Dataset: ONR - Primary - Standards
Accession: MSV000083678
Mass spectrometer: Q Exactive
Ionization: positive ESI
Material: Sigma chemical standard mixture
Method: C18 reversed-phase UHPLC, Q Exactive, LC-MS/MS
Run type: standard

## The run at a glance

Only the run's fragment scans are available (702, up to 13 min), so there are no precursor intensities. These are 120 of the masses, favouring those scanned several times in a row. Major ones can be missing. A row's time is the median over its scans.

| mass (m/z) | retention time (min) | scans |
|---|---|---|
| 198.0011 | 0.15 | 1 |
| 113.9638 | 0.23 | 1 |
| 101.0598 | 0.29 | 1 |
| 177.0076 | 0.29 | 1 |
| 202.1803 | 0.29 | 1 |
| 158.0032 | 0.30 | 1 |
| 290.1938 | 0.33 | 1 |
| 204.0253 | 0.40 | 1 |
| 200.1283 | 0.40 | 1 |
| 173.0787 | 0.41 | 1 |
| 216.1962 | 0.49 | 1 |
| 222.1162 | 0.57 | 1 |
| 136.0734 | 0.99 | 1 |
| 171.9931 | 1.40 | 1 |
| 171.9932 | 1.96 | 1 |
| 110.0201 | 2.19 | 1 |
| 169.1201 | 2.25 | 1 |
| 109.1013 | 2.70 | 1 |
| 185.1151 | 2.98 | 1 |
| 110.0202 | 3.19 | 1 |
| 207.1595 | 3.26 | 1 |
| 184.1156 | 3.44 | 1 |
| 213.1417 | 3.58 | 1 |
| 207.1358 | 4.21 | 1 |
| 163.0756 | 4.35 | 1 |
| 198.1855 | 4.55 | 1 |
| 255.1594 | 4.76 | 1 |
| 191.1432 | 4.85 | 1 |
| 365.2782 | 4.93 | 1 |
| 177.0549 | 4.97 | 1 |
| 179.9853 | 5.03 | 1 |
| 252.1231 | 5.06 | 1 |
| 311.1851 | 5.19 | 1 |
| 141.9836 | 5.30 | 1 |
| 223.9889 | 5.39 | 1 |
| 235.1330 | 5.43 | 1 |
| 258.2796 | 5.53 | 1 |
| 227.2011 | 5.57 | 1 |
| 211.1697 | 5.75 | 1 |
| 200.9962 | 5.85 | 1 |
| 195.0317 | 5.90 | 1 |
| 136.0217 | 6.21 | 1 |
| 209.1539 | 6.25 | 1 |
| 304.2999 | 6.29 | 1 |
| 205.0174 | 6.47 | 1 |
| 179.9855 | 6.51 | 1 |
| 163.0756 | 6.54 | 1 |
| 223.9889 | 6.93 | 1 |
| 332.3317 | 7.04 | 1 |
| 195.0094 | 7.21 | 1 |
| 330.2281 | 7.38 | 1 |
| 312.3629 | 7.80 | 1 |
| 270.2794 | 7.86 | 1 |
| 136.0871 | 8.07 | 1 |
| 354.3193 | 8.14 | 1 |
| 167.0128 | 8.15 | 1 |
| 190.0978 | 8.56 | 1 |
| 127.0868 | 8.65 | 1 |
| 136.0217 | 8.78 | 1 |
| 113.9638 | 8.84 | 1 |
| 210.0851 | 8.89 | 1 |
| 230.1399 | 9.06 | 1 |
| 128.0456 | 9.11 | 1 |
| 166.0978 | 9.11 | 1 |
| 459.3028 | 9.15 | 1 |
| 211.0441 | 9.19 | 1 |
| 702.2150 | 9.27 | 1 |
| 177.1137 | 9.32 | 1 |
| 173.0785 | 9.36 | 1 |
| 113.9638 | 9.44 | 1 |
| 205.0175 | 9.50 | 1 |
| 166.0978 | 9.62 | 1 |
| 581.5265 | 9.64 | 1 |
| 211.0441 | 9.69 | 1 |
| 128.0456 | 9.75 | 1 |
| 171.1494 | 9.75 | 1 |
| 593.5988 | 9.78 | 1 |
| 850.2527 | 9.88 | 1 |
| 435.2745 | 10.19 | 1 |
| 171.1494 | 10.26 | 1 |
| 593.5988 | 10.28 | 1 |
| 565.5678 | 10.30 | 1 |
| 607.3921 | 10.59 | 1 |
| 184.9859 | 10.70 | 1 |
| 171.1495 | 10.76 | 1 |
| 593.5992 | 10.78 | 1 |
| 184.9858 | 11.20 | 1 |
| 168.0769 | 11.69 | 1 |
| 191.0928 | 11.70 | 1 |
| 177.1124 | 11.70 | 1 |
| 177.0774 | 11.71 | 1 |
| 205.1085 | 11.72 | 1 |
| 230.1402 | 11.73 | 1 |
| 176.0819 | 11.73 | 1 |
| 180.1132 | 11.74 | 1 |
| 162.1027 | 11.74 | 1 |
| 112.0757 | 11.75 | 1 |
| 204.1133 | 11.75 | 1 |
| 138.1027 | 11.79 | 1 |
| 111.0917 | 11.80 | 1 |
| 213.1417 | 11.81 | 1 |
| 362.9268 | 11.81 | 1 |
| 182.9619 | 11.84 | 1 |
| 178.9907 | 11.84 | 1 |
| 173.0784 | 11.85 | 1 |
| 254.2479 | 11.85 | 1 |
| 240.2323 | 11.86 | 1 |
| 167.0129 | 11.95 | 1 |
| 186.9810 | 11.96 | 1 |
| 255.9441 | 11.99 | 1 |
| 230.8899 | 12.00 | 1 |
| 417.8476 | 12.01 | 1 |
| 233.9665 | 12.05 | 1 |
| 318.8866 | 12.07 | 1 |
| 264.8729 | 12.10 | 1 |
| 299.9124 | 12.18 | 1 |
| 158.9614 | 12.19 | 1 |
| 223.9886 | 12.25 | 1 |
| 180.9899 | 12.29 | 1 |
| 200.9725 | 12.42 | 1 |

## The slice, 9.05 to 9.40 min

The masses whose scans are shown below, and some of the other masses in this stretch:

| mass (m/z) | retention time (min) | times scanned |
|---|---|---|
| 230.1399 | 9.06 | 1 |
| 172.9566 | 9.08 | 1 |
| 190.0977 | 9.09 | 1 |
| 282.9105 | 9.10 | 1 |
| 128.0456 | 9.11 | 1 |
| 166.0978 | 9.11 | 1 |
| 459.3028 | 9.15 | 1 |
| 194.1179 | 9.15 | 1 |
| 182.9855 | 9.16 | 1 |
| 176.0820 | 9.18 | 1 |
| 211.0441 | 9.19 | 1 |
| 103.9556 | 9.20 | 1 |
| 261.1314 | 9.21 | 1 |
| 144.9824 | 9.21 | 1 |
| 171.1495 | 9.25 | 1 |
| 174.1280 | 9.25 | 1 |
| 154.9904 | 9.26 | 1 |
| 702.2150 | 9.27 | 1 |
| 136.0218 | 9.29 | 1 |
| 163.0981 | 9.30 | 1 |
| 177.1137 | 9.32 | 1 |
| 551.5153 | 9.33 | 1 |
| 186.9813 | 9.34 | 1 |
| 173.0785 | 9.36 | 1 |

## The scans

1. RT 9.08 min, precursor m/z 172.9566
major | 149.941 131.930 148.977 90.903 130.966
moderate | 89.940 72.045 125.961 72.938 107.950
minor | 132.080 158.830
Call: Likely inorganic or metal-containing ion. (p = 0.80)

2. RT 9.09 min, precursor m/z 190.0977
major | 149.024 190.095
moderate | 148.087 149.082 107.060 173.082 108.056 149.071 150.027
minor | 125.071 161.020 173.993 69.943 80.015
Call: Losses from the precursor: C2H2O to 148.087.

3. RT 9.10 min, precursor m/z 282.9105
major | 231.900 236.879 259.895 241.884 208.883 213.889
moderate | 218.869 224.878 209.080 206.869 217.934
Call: Likely inorganic or metal-containing ion. (p = 0.80)

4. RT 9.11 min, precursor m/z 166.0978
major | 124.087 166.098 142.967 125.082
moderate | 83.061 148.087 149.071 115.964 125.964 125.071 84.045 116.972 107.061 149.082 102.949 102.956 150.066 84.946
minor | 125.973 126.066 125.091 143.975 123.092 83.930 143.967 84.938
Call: Ion C8H12N3O+, likely [M+H]+ of C8H11N3O; structure open. (p = 0.81).
Fragment ions:
- 83.061 C4H7N2+
- 84.045 C4H6NO+
- 107.061 C6H7N2+
- 123.092 C7H11N2+
- 124.087 C6H10N3+
- 125.071 C6H9N2O+
- 126.066 C5H8N3O+
- 148.087 C8H10N3+
- 149.071 C8H9N2O+
- 150.066 C7H8N3O+
- 166.098 C8H12N3O+ precursor

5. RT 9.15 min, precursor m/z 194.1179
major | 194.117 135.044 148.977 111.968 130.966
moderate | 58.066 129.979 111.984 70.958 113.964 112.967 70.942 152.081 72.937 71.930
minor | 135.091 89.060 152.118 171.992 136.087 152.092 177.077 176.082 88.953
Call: Ion C11H16NO2+, likely [M]+ of C11H16NO2; structure open.

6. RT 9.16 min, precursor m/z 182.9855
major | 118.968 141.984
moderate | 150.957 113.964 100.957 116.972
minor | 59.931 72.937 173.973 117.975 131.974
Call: Likely inorganic or metal-containing ion. (p = 0.80)

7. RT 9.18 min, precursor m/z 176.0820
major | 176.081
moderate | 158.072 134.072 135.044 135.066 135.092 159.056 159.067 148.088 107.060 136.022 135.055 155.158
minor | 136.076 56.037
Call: Ion C9H10N3O+, likely [M+H]+ of C9H9N3O; structure open. (p = 0.77).
Fragment ions:
- 107.060 C6H7N2+
- 134.072 C7H8N3+
- 135.055 C7H7N2O+
- 136.076 C8H10NO+
- 148.088 C8H10N3+
- 158.072 C9H8N3+
- 159.056 C9H7N2O+
- 176.081 C9H10N3O+ precursor
Structure candidates for C9H9N3O [M+H]+, most likely first:
- 9-methyl-1,5-dihydropyrido[2,3-b][1,4]diazepin-2-one, Cc1ccnc2c1NC(=O)C=CN2, p=0.14
- 2-methyl-4-(1H-pyrrol-2-ylmethylidene)-1H-imidazol-5-one, CC1=NC(=Cc2ccc[nH]2)C(=O)N1, p=0.09
- 2,4-dimethyl-8H-pyrido[2,3-d]pyrimidin-5-one, Cc1nc(C)c2c(=O)cc[nH]c2n1, p=0.07
- something else, p=0.70

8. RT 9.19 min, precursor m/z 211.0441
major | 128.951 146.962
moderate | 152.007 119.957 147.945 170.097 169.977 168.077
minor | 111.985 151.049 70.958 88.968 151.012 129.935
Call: Likely inorganic or metal-containing ion. (p = 0.80)

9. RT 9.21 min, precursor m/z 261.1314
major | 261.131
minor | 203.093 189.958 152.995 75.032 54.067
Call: Ion formula probably C10H22NaO6+. This ion alone may not settle the call.

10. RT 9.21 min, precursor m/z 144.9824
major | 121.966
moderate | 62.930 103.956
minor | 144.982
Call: Likely inorganic or metal-containing ion. (p = 0.80)

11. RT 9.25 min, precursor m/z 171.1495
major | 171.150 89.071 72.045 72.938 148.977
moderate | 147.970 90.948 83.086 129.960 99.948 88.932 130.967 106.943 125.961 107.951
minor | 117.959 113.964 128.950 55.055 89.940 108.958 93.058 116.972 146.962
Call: Ion formula probably C9H19N2O+. This spectrum alone may not be enough to confirm it. (p = 0.73).
Fragment ions:
- 72.045 C3H6NO+
- 83.086 C6H11+
- 89.071 C3H9N2O+
- 171.150 C9H19N2O+ precursor
Structure candidates for C9H18N2O [M+H]+, most likely first:
- 3-Cyclohexyl-1,1-dimethylurea, CN(C)C(=O)NC1CCCCC1, p=0.37
- something else, p=0.63

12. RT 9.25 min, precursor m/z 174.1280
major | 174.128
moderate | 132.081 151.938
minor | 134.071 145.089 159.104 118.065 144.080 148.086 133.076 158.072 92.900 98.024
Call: Tentatively 2,2,4-Trimethyl-1,2-dihydroquinoline, CC1=CC(C)(C)Nc2ccccc21 (C12H15N, [M+H]+). (p = 0.60).
Fragment ions:
- 118.065 C8H8N+
- 132.081 C9H10N+
- 144.080 C10H10N+
- 145.089 C10H11N+•
- 159.104 C11H13N+•
- 174.128 C12H16N+ precursor
Structure candidates for C12H15N [M+H]+, most likely first:
- 2,2,4-Trimethyl-1,2-dihydroquinoline, CC1=CC(C)(C)Nc2ccccc21, p=0.60
- something else, p=0.40

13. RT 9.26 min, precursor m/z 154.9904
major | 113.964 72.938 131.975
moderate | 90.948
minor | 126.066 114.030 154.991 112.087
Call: Likely inorganic or metal-containing ion. (p = 0.80)

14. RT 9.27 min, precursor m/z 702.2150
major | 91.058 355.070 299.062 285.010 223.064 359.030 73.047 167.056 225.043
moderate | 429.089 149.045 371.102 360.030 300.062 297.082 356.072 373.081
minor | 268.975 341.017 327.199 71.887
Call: Likely siloxane background ion. (p = 0.95)

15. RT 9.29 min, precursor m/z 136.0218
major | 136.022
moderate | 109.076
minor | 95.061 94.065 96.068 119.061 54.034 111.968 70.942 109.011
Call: Ion formula probably C7H6NS+.

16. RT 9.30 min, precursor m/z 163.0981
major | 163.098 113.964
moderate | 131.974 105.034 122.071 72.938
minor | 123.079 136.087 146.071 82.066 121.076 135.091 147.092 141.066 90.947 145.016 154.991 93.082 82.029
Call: Ion formula probably C8H11N4+. This spectrum alone may not be enough to confirm it.

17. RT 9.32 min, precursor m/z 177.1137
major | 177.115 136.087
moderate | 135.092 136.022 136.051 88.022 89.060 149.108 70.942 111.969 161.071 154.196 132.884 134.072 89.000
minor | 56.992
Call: Ion formula probably C9H13N4+.

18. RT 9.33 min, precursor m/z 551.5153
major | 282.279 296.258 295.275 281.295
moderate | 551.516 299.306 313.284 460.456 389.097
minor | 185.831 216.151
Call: Ion formula probably C34H67N2O3+. (p = 0.84).
Fragment ions:
- 281.295 C18H37N2+
- 282.279 C18H36NO+
- 295.275 C18H35N2O+
- 296.258 C18H34NO2+
- 299.306 C18H39N2O+
- 313.284 C18H37N2O2+
- 551.516 C34H67N2O3+ precursor

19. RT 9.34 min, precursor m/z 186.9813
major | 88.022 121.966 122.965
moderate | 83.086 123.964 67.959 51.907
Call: Likely inorganic or metal-containing ion. This scan alone may not settle the call. (p = 0.78)

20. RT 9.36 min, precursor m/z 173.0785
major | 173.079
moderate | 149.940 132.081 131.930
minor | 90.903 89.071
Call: Likely inorganic or metal-containing ion. This scan alone may not settle the call. (p = 0.78)

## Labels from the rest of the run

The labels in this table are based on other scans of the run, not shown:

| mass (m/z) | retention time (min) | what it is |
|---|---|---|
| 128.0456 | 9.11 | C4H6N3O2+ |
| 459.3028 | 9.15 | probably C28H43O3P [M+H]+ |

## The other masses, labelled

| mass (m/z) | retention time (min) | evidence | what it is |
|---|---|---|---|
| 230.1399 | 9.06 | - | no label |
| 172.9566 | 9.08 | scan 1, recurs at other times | probably an inorganic or metal-containing ion (perhaps background, or a peak's tail) |
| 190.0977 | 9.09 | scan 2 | no label |
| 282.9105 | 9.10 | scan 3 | probably an inorganic or metal-containing ion |
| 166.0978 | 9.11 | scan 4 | probably C8H11N3O [M+H]+ |
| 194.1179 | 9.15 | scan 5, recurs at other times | probably C11H16NO2 [M]+ (perhaps background, or a peak's tail) |
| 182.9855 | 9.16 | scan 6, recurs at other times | probably an inorganic or metal-containing ion (perhaps background, or a peak's tail) |
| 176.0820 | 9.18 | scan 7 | probably C9H9N3O [M+H]+ |
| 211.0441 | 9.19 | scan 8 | probably an inorganic or metal-containing ion |
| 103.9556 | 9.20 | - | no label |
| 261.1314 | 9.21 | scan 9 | tentatively C10H22NaO6+ |
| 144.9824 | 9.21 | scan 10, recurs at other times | probably an inorganic or metal-containing ion (perhaps background, or a peak's tail) |
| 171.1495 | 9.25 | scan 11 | tentatively C9H19N2O+ |
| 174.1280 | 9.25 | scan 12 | tentatively 2,2,4-Trimethyl-1,2-dihydroquinoline, C12H15N [M+H]+, usually a lab contaminant |
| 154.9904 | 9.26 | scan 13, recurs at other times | probably an inorganic or metal-containing ion (perhaps background, or a peak's tail) |
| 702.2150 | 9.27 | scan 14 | probably a siloxane background ion |
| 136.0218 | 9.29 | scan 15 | tentatively C7H6NS+ |
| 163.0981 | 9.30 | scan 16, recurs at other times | tentatively C8H11N4+ (perhaps background, or a peak's tail) |
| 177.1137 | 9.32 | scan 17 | tentatively C9H13N4+ |
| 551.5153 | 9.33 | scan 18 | tentatively C34H67N2O3+ |
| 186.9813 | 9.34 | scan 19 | probably an inorganic or metal-containing ion |
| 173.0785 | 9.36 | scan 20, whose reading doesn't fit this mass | no label |